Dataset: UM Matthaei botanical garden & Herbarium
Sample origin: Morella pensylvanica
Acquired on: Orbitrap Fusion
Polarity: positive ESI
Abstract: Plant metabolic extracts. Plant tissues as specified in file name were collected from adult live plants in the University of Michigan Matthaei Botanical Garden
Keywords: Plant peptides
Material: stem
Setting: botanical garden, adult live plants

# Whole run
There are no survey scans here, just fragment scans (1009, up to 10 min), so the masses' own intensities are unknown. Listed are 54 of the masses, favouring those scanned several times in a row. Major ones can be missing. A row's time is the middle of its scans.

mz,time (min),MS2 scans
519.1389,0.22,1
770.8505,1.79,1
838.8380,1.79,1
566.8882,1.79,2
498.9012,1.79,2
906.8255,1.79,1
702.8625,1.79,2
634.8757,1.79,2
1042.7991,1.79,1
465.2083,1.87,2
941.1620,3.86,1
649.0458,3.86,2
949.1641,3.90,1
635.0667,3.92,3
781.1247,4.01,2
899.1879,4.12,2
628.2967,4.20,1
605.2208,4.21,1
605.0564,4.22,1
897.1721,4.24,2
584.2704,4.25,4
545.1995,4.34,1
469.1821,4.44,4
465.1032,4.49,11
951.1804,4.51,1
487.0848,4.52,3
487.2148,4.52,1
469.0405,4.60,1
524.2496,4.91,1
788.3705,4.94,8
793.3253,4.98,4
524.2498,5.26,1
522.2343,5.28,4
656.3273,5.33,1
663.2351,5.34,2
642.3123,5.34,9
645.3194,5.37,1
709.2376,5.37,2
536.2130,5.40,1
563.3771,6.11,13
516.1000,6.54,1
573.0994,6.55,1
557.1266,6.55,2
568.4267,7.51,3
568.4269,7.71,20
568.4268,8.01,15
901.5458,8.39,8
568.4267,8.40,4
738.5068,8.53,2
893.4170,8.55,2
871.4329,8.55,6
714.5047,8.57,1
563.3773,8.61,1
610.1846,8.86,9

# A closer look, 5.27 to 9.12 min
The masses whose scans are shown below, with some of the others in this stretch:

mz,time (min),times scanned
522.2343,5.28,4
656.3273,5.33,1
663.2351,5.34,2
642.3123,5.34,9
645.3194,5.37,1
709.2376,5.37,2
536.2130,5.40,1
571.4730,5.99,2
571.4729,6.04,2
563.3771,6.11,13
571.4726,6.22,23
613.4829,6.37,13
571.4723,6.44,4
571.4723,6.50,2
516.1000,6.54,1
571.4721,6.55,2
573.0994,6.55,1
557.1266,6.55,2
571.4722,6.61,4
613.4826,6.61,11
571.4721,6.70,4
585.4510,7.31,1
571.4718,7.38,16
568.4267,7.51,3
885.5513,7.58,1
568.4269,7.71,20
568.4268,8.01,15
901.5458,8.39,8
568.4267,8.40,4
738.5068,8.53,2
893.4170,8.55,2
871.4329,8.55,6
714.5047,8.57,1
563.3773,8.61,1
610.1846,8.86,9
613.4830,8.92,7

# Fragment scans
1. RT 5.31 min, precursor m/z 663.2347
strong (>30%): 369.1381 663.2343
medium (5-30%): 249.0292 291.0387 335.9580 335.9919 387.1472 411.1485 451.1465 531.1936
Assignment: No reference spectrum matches. Tentative formulas, best first: C29H45O13P2+, score 0.22. Neutral losses: C5H8O4 to 531.1936.

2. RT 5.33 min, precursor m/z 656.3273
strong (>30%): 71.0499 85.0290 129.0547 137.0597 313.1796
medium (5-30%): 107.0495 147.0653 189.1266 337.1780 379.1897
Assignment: C32H50NO13+; most likely C32H46O13 as [M+NH4]+. No structure assigned.
Peak formulas, by exact mass:
- 71.0499 = C4H7O+
- 85.0290 = C4H5O2+
- 107.0495 = C7H7O+
- 129.0547 = C6H9O3+
- 137.0597 = C8H9O2+
- 147.0653 = C6H11O4+
- 313.1796 = C20H25O3+

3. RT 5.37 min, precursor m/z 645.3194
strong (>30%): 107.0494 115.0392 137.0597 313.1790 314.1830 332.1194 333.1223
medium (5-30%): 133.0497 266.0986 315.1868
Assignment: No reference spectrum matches. Formula: undetermined. Low-mass fragments fit 115.0392 C5H7O3+, 107.0494 C7H7O+.

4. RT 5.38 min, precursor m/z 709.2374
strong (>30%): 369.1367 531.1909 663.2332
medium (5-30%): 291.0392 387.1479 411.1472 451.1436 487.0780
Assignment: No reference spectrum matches. Tentative formulas, best first: C39H37N2O11+, score 0.17; C30H45O17S+, score 0.15. Neutral losses: CH2O2 to 663.2332.

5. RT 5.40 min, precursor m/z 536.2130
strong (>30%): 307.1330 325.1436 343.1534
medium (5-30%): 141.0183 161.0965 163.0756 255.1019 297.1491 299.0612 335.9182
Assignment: C26H34NO11+; most likely C26H30O11 as [M+NH4]+. No structure assigned.
Peak formulas, by exact mass:
- 141.0183 = C6H5O4+
- 161.0965 = C11H13O+
- 163.0756 = C10H11O2+
- 255.1019 = C16H15O3+
- 297.1491 = C19H21O3+
- 299.0612 = C9H15O11+
- 307.1330 = C20H19O3+
- 325.1436 = C20H21O4+
- 343.1534 = C20H23O5+ (C6H11NO6 lost)

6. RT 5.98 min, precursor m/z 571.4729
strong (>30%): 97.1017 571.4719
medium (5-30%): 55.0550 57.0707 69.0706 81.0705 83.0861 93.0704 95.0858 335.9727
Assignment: Tentative composition C37H63O4+.
Peak formulas, by exact mass:
- 55.0550 = C4H7+
- 57.0707 = C4H9+
- 69.0706 = C5H9+
- 81.0705 = C6H9+
- 83.0861 = C6H11+
- 93.0704 = C7H9+
- 95.0858 = C7H11+
- 97.1017 = C7H13+
- 571.4719 = C37H63O4+ precursor

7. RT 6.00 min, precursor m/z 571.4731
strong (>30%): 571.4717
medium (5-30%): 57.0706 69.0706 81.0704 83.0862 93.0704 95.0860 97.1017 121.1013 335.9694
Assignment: Tentative composition C37H63O4+.
Peak formulas, by exact mass:
- 57.0706 = C4H9+
- 69.0706 = C5H9+
- 81.0704 = C6H9+
- 83.0862 = C6H11+
- 93.0704 = C7H9+
- 95.0860 = C7H11+
- 97.1017 = C7H13+
- 121.1013 = C9H13+
- 571.4717 = C37H63O4+ precursor

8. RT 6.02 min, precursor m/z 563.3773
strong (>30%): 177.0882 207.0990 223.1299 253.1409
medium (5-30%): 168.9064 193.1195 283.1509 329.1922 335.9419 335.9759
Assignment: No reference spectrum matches. Tentative formulas, best first: C27H56NaO10+, score 0.53. If right, neutral C27H56O10, [M+Na]+.

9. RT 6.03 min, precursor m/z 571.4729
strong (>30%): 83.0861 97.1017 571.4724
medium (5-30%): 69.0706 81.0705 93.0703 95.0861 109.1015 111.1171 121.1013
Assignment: Tentative composition C37H63O4+.
Peak formulas, by exact mass:
- 69.0706 = C5H9+
- 81.0705 = C6H9+
- 83.0861 = C6H11+
- 93.0703 = C7H9+
- 95.0861 = C7H11+
- 97.1017 = C7H13+
- 109.1015 = C8H13+
- 111.1171 = C8H15+
- 121.1013 = C9H13+
- 571.4724 = C37H63O4+ precursor

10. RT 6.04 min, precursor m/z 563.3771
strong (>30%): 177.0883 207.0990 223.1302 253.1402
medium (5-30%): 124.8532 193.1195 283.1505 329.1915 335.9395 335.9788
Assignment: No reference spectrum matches. Tentative formulas, best first: C27H56NaO10+, score 0.54. If right, neutral C27H56O10, [M+Na]+.

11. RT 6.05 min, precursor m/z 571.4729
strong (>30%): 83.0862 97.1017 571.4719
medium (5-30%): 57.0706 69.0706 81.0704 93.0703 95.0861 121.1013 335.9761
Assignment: Tentative composition C37H63O4+.
Peak formulas, by exact mass:
- 57.0706 = C4H9+
- 69.0706 = C5H9+
- 81.0704 = C6H9+
- 83.0862 = C6H11+
- 93.0703 = C7H9+
- 95.0861 = C7H11+
- 97.1017 = C7H13+
- 121.1013 = C9H13+
- 571.4719 = C37H63O4+ precursor

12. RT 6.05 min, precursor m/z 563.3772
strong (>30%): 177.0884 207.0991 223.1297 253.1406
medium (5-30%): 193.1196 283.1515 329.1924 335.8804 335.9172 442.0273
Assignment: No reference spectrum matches. Tentative formulas, best first: C27H56NaO10+, score 0.44.

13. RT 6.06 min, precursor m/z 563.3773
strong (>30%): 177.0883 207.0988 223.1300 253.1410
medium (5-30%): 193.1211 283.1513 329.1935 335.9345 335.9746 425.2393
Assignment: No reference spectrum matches. Tentative formulas, best first: C27H56NaO10+, score 0.49.

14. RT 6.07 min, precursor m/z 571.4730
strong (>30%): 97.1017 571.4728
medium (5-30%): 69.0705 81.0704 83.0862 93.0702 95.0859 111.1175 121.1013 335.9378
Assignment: Tentative composition C37H63O4+.
Peak formulas, by exact mass:
- 69.0705 = C5H9+
- 81.0704 = C6H9+
- 83.0862 = C6H11+
- 93.0702 = C7H9+
- 95.0859 = C7H11+
- 97.1017 = C7H13+
- 111.1175 = C8H15+
- 121.1013 = C9H13+
- 571.4728 = C37H63O4+ precursor

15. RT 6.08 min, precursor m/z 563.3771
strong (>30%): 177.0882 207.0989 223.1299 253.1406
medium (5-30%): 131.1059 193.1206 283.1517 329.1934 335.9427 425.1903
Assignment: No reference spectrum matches. Tentative formulas, best first: C27H56NaO10+, score 0.47.

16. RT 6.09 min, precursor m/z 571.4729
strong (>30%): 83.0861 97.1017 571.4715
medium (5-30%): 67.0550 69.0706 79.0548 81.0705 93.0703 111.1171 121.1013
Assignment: Tentative composition C37H63O4+.
Peak formulas, by exact mass:
- 67.0550 = C5H7+
- 69.0706 = C5H9+
- 79.0548 = C6H7+
- 81.0705 = C6H9+
- 83.0861 = C6H11+
- 93.0703 = C7H9+
- 97.1017 = C7H13+
- 111.1171 = C8H15+
- 121.1013 = C9H13+
- 571.4715 = C37H63O4+ precursor

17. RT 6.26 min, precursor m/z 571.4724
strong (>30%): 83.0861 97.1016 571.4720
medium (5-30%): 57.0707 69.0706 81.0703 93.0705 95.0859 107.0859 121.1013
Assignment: Tentative composition C37H63O4+.
Peak formulas, by exact mass:
- 57.0707 = C4H9+
- 69.0706 = C5H9+
- 81.0703 = C6H9+
- 83.0861 = C6H11+
- 93.0705 = C7H9+
- 95.0859 = C7H11+
- 97.1016 = C7H13+
- 107.0859 = C8H11+
- 121.1013 = C9H13+
- 571.4720 = C37H63O4+ precursor

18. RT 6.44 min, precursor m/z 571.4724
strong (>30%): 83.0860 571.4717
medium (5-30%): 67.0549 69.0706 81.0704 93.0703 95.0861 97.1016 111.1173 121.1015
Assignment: Ion formula C37H63O4+; adduct and structure open.
Peak formulas, by exact mass:
- 67.0549 = C5H7+
- 69.0706 = C5H9+
- 81.0704 = C6H9+
- 83.0860 = C6H11+
- 93.0703 = C7H9+
- 95.0861 = C7H11+
- 97.1016 = C7H13+
- 111.1173 = C8H15+
- 121.1015 = C9H13+
- 571.4717 = C37H63O4+ precursor

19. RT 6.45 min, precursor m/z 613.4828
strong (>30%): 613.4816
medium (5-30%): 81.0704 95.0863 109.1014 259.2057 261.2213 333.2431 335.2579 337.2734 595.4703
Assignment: Ion formula C39H65O5+; adduct and structure open. Likely class: Glycerolipids.
Peak formulas, by exact mass:
- 81.0704 = C6H9+
- 95.0863 = C7H11+
- 109.1014 = C8H13+
- 259.2057 = C18H27O+
- 261.2213 = C18H29O+
- 333.2431 = C21H33O3+
- 335.2579 = C21H35O3+
- 337.2734 = C21H37O3+
- 595.4703 = C39H63O4+ (H2O lost)
- 613.4816 = C39H65O5+ precursor

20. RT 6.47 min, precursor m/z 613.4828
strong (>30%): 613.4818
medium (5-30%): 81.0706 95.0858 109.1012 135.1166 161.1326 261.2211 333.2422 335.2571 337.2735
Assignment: Ion formula C39H65O5+; adduct and structure open.
Peak formulas, by exact mass:
- 81.0706 = C6H9+
- 95.0858 = C7H11+
- 109.1012 = C8H13+
- 135.1166 = C10H15+
- 161.1326 = C12H17+
- 261.2211 = C18H29O+
- 333.2422 = C21H33O3+
- 335.2571 = C21H35O3+
- 337.2735 = C21H37O3+
- 613.4818 = C39H65O5+ precursor

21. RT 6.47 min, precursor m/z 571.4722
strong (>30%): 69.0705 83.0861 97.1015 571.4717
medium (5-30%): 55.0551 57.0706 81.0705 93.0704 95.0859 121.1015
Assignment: Ion formula C37H63O4+; adduct and structure open. Likely class: Glycerolipids.
Peak formulas, by exact mass:
- 55.0551 = C4H7+
- 57.0706 = C4H9+
- 69.0705 = C5H9+
- 81.0705 = C6H9+
- 83.0861 = C6H11+
- 93.0704 = C7H9+
- 95.0859 = C7H11+
- 97.1015 = C7H13+
- 121.1015 = C9H13+
- 571.4717 = C37H63O4+ precursor

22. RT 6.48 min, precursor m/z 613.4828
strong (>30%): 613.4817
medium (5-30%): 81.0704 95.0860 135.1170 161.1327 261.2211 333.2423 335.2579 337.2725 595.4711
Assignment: Ion formula C39H65O5+; adduct and structure open. Likely class: Glycerolipids.
Peak formulas, by exact mass:
- 81.0704 = C6H9+
- 95.0860 = C7H11+
- 135.1170 = C10H15+
- 161.1327 = C12H17+
- 261.2211 = C18H29O+
- 333.2423 = C21H33O3+
- 335.2579 = C21H35O3+
- 337.2725 = C21H37O3+
- 595.4711 = C39H63O4+ (H2O lost)
- 613.4817 = C39H65O5+ precursor

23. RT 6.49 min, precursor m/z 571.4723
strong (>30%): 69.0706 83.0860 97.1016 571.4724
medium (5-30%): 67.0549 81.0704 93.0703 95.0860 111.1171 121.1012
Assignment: Ion formula C37H63O4+; adduct and structure open. Likely class: Glycerolipids.
Peak formulas, by exact mass:
- 67.0549 = C5H7+
- 69.0706 = C5H9+
- 81.0704 = C6H9+
- 83.0860 = C6H11+
- 93.0703 = C7H9+
- 95.0860 = C7H11+
- 97.1016 = C7H13+
- 111.1171 = C8H15+
- 121.1012 = C9H13+
- 571.4724 = C37H63O4+ precursor

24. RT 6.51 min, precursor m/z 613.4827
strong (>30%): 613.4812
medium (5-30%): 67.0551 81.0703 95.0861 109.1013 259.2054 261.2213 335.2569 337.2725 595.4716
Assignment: Ion formula C39H65O5+; adduct and structure open. Likely class: Glycerolipids.
Peak formulas, by exact mass:
- 67.0551 = C5H7+
- 81.0703 = C6H9+
- 95.0861 = C7H11+
- 109.1013 = C8H13+
- 259.2054 = C18H27O+
- 261.2213 = C18H29O+
- 335.2569 = C21H35O3+
- 337.2725 = C21H37O3+
- 595.4716 = C39H63O4+ (H2O lost)
- 613.4812 = C39H65O5+ precursor

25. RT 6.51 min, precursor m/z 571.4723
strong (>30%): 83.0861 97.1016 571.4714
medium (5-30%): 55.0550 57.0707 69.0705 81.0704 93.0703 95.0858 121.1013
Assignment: Ion formula C37H63O4+; adduct and structure open. Likely class: Glycerolipids.
Peak formulas, by exact mass:
- 55.0550 = C4H7+
- 57.0707 = C4H9+
- 69.0705 = C5H9+
- 81.0704 = C6H9+
- 83.0861 = C6H11+
- 93.0703 = C7H9+
- 95.0858 = C7H11+
- 97.1016 = C7H13+
- 121.1013 = C9H13+
- 571.4714 = C37H63O4+ precursor

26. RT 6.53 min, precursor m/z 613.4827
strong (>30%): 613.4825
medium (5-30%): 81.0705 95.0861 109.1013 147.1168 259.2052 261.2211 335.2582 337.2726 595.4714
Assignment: C39H65O5+; most likely C39H64O5 as [M+H]+. No structure assigned. Likely class: Glycerolipids.
Peak formulas, by exact mass:
- 81.0705 = C6H9+
- 95.0861 = C7H11+
- 109.1013 = C8H13+
- 147.1168 = C11H15+
- 259.2052 = C18H27O+
- 261.2211 = C18H29O+
- 335.2582 = C21H35O3+
- 337.2726 = C21H37O3+
- 595.4714 = C39H63O4+ (H2O lost)
- 613.4825 = C39H65O5+ precursor

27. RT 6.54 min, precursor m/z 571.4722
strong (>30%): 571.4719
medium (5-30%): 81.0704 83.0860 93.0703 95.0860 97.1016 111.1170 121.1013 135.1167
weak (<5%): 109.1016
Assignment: Ion formula C37H63O4+; adduct and structure open. Likely class: Glycerolipids.
Peak formulas, by exact mass:
- 81.0704 = C6H9+
- 83.0860 = C6H11+
- 93.0703 = C7H9+
- 95.0860 = C7H11+
- 97.1016 = C7H13+
- 109.1016 = C8H13+
- 111.1170 = C8H15+
- 121.1013 = C9H13+
- 135.1167 = C10H15+
- 571.4719 = C37H63O4+ precursor

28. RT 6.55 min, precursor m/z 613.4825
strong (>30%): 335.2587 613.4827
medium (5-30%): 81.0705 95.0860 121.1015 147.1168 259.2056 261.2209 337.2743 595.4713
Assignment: Ion formula C39H65O5+; adduct and structure open. Likely class: Glycerolipids.
Peak formulas, by exact mass:
- 81.0705 = C6H9+
- 95.0860 = C7H11+
- 121.1015 = C9H13+
- 147.1168 = C11H15+
- 259.2056 = C18H27O+
- 261.2209 = C18H29O+
- 335.2587 = C21H35O3+
- 337.2743 = C21H37O3+
- 595.4713 = C39H63O4+ (H2O lost)
- 613.4827 = C39H65O5+ precursor

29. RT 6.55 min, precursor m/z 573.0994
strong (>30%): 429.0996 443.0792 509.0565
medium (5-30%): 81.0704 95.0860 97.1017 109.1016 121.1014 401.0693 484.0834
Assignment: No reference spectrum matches. Formula: undetermined. Low-mass fragments fit 121.1014 C9H13+, 109.1016 C8H13+, 97.1017 C7H13+, 95.0860 C7H11+, 81.0704 C6H9+.

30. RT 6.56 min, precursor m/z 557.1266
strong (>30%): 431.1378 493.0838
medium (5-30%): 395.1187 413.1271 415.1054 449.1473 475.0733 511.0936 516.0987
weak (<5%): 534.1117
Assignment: Tentative composition C25H26NaO13+. Another ion of the same compound would help confirm this. Some main peaks are unassigned, so the spectrum may be mixed.

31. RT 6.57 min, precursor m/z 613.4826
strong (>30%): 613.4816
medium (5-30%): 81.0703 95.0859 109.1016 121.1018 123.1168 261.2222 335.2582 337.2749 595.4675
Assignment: Ion formula C39H65O5+; adduct and structure open. Likely class: Glycerolipids.
Peak formulas, by exact mass:
- 81.0703 = C6H9+
- 95.0859 = C7H11+
- 109.1016 = C8H13+
- 121.1018 = C9H13+
- 123.1168 = C9H15+
- 261.2222 = C18H29O+
- 335.2582 = C21H35O3+
- 337.2749 = C21H37O3+
- 613.4816 = C39H65O5+ precursor

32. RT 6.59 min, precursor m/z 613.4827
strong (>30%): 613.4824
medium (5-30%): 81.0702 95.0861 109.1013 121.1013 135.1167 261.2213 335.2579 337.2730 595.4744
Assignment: Ion formula C39H65O5+; adduct and structure open.
Peak formulas, by exact mass:
- 81.0702 = C6H9+
- 95.0861 = C7H11+
- 109.1013 = C8H13+
- 121.1013 = C9H13+
- 135.1167 = C10H15+
- 261.2213 = C18H29O+
- 335.2579 = C21H35O3+
- 337.2730 = C21H37O3+
- 595.4744 = C39H63O4+ (H2O lost)
- 613.4824 = C39H65O5+ precursor

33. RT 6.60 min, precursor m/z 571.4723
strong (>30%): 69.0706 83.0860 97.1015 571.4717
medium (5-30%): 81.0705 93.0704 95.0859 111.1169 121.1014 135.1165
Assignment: Ion formula C37H63O4+; adduct and structure open. Likely class: Glycerolipids.
Peak formulas, by exact mass:
- 69.0706 = C5H9+
- 81.0705 = C6H9+
- 83.0860 = C6H11+
- 93.0704 = C7H9+
- 95.0859 = C7H11+
- 97.1015 = C7H13+
- 111.1169 = C8H15+
- 121.1014 = C9H13+
- 135.1165 = C10H15+
- 571.4717 = C37H63O4+ precursor

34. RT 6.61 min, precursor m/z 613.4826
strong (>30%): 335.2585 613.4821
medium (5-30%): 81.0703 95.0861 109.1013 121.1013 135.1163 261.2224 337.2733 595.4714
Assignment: Ion formula C39H65O5+; adduct and structure open. Likely class: Glycerolipids.
Peak formulas, by exact mass:
- 81.0703 = C6H9+
- 95.0861 = C7H11+
- 109.1013 = C8H13+
- 121.1013 = C9H13+
- 135.1163 = C10H15+
- 261.2224 = C18H29O+
- 335.2585 = C21H35O3+
- 337.2733 = C21H37O3+
- 595.4714 = C39H63O4+ (H2O lost)
- 613.4821 = C39H65O5+ precursor

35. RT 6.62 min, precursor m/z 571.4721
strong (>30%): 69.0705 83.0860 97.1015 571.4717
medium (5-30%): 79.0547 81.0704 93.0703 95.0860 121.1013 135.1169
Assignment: Ion formula C37H63O4+; adduct and structure open. Likely class: Glycerolipids.
Peak formulas, by exact mass:
- 69.0705 = C5H9+
- 79.0547 = C6H7+
- 81.0704 = C6H9+
- 83.0860 = C6H11+
- 93.0703 = C7H9+
- 95.0860 = C7H11+
- 97.1015 = C7H13+
- 121.1013 = C9H13+
- 135.1169 = C10H15+
- 571.4717 = C37H63O4+ precursor

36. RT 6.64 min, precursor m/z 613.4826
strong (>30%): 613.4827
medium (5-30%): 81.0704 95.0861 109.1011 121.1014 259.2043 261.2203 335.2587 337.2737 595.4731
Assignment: Ion formula C39H65O5+; adduct and structure open.
Peak formulas, by exact mass:
- 81.0704 = C6H9+
- 95.0861 = C7H11+
- 109.1011 = C8H13+
- 121.1014 = C9H13+
- 261.2203 = C18H29O+
- 335.2587 = C21H35O3+
- 337.2737 = C21H37O3+
- 595.4731 = C39H63O4+ (H2O lost)
- 613.4827 = C39H65O5+ precursor

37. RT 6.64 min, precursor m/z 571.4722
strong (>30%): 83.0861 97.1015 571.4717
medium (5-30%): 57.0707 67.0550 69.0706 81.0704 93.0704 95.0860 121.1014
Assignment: Ion formula C37H63O4+; adduct and structure open. Likely class: Glycerolipids.
Peak formulas, by exact mass:
- 57.0707 = C4H9+
- 67.0550 = C5H7+
- 69.0706 = C5H9+
- 81.0704 = C6H9+
- 83.0861 = C6H11+
- 93.0704 = C7H9+
- 95.0860 = C7H11+
- 97.1015 = C7H13+
- 121.1014 = C9H13+
- 571.4717 = C37H63O4+ precursor

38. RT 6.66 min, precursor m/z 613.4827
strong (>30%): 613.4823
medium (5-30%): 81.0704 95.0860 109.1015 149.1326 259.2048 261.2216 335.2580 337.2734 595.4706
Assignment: Ion formula C39H65O5+; adduct and structure open. Likely class: Glycerolipids.
Peak formulas, by exact mass:
- 81.0704 = C6H9+
- 95.0860 = C7H11+
- 109.1015 = C8H13+
- 149.1326 = C11H17+
- 259.2048 = C18H27O+
- 261.2216 = C18H29O+
- 335.2580 = C21H35O3+
- 337.2734 = C21H37O3+
- 595.4706 = C39H63O4+ (H2O lost)
- 613.4823 = C39H65O5+ precursor

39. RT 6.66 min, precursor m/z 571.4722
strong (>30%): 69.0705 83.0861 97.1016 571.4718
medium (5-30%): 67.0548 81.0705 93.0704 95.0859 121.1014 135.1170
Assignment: Ion formula C37H63O4+; adduct and structure open. Likely class: Glycerolipids.
Peak formulas, by exact mass:
- 67.0548 = C5H7+
- 69.0705 = C5H9+
- 81.0705 = C6H9+
- 83.0861 = C6H11+
- 93.0704 = C7H9+
- 95.0859 = C7H11+
- 97.1016 = C7H13+
- 121.1014 = C9H13+
- 135.1170 = C10H15+
- 571.4718 = C37H63O4+ precursor

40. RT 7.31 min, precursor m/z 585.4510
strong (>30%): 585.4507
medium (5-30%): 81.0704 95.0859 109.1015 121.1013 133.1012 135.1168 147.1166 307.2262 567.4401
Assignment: Tentative composition C37H61O5+.
Peak formulas, by exact mass:
- 81.0704 = C6H9+
- 95.0859 = C7H11+
- 109.1015 = C8H13+
- 121.1013 = C9H13+
- 133.1012 = C10H13+
- 135.1168 = C10H15+
- 147.1166 = C11H15+
- 307.2262 = C19H31O3+
- 567.4401 = C37H59O4+ (H2O lost)
- 585.4507 = C37H61O5+ precursor

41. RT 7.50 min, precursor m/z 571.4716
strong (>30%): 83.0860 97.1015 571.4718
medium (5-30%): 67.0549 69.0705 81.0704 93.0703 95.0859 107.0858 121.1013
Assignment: Tentative composition C37H63O4+.
Peak formulas, by exact mass:
- 67.0549 = C5H7+
- 69.0705 = C5H9+
- 81.0704 = C6H9+
- 83.0860 = C6H11+
- 93.0703 = C7H9+
- 95.0859 = C7H11+
- 97.1015 = C7H13+
- 107.0858 = C8H11+
- 121.1013 = C9H13+
- 571.4718 = C37H63O4+ precursor

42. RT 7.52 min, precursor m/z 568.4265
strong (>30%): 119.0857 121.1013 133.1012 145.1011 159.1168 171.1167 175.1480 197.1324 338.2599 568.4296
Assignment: Tentative composition C40H55O2+. What was isolated is the M+1 isotope of that ion.

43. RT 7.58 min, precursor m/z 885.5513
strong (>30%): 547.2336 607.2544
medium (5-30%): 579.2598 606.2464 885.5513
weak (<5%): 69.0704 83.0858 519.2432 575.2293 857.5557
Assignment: Tentatively Pheophytin-b, C=Cc1c(C)c2cc3nc(c4c5[nH]c(cc6nc(cc1[nH]2)C(C=O)=C6CC)c(C)c5C(=O)C4C(=O)OC)C(CCC(=O)OCC=C(C)CCCC(C)CCCC(C)CCCC(C)C)C3C or a related isomer (C55H72N4O6, [M+H]+). Likely class: Tetrapyrroles and derivatives.
Peak formulas, by exact mass:
- 547.2336 = C33H31N4O4+
- 579.2598 = C34H35N4O5+
- 606.2464 = C35H34N4O6+•
- 607.2544 = C35H35N4O6+
- 857.5557 = C54H73N4O5+ (CO lost)
- 885.5513 = C55H73N4O6+ precursor

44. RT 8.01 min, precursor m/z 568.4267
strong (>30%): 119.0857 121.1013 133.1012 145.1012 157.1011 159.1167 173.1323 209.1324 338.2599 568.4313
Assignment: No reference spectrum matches. Tentative formulas, best first: C38H54N3O+, score 0.15. Low-mass fragments fit 173.1323 C13H17+, 159.1167 C12H15+, 157.1011 C12H13+, 145.1012 C11H13+, 133.1012 C10H13+, 121.1013 C9H13+, 119.0857 C9H11+.

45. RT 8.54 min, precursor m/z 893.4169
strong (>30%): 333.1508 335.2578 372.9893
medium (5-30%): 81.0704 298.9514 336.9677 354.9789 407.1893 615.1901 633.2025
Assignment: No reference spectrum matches. Formula: undetermined. Low-mass fragments fit 81.0704 C6H9+.

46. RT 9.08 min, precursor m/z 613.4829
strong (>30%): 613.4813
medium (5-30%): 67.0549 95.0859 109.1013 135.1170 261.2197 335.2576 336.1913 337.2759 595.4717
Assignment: Ion formula C39H65O5+; adduct and structure open.

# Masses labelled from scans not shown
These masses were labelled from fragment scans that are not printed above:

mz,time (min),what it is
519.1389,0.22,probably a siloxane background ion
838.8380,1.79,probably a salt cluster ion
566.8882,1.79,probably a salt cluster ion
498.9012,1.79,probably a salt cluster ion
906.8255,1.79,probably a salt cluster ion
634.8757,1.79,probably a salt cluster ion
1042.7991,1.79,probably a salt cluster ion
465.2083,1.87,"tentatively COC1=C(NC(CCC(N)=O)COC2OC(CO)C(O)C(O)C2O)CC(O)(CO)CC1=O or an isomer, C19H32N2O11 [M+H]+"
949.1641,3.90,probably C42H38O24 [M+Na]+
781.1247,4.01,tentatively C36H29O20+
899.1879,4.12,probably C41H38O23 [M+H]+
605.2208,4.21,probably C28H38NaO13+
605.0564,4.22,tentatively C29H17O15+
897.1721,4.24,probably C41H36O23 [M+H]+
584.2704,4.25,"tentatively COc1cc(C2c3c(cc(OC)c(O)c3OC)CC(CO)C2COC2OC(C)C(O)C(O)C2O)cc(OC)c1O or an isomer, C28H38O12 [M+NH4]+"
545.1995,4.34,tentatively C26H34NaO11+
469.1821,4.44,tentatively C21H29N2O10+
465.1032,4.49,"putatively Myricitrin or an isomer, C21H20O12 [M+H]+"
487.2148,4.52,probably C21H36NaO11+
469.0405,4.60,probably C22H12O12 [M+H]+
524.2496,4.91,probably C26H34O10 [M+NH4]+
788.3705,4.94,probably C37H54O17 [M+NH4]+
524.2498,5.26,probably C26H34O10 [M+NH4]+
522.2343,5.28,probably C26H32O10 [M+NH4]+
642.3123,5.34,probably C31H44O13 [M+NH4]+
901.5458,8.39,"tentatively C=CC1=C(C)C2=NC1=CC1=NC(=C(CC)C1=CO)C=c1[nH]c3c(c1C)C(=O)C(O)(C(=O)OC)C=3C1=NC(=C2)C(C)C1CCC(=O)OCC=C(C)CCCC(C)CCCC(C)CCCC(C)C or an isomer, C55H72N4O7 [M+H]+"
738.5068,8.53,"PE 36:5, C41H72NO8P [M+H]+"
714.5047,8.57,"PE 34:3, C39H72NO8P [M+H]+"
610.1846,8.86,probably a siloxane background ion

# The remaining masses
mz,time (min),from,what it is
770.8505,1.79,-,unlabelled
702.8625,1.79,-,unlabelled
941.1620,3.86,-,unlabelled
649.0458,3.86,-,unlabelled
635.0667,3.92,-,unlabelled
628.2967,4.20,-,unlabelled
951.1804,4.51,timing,probably [2M+Na]+ of the molecule that gives 465.1032 (putatively Myricitrin or an isomer)
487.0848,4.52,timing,probably [M+Na]+ of the molecule that gives 465.1032 (putatively Myricitrin or an isomer)
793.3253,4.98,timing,probably [M+Na]+ of the molecule that gives 788.3705 (C37H54O17)
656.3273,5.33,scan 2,probably C32H46O13 [M+NH4]+
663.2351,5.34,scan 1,unlabelled
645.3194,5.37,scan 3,unlabelled
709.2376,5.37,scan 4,unlabelled
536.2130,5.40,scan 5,probably C26H30O11 [M+NH4]+
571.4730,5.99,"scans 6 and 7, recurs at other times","tentatively C37H63O4+ (perhaps background, or a peak's tail)"
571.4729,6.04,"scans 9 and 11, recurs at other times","tentatively C37H63O4+ (perhaps background, or a peak's tail)"
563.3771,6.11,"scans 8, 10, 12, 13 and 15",unlabelled
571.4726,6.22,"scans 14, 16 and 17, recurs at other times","tentatively C37H63O4+ (perhaps background, or a peak's tail)"
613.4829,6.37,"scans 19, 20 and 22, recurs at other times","C39H65O5+ (perhaps background, or a peak's tail)"
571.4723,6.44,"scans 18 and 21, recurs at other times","C37H63O4+ (perhaps background, or a peak's tail)"
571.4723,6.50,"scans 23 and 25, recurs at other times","C37H63O4+ (perhaps background, or a peak's tail)"
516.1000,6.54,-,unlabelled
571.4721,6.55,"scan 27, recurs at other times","C37H63O4+ (perhaps background, or a peak's tail)"
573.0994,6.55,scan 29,unlabelled
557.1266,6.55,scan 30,tentatively C25H26NaO13+ (the spectrum may be mixed)
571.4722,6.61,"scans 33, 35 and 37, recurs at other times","C37H63O4+ (perhaps background, or a peak's tail)"
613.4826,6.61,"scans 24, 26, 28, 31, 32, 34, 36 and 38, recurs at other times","probably C39H64O5 [M+H]+ (perhaps background, or a peak's tail)"
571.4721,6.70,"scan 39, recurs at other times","C37H63O4+ (perhaps background, or a peak's tail)"
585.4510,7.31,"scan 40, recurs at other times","tentatively C37H61O5+ (perhaps background, or a peak's tail)"
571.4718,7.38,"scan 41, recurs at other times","tentatively C37H63O4+ (perhaps background, or a peak's tail)"
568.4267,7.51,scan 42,perhaps an isotope peak of C40H55O2+
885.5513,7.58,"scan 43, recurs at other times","tentatively Pheophytin-b or an isomer, C55H72N4O6 [M+H]+ (perhaps background, or a peak's tail)"
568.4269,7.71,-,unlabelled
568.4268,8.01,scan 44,unlabelled
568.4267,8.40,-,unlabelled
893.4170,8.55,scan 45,unlabelled
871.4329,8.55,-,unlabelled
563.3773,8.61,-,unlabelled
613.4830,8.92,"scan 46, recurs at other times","probably C39H65O5+ (perhaps background, or a peak's tail)"

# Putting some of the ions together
- At 4.49 min, 3 masses probably come from one molecule, putatively Myricitrin or an isomer (C21H20O12): 465.1032 [M+H]+, 487.0848 [M+Na]+ and 951.1804 [2M+Na]+.
- At 4.94 min, 2 masses probably come from one molecule, C37H54O17: 788.3705 [M+NH4]+ and 793.3253 [M+Na]+.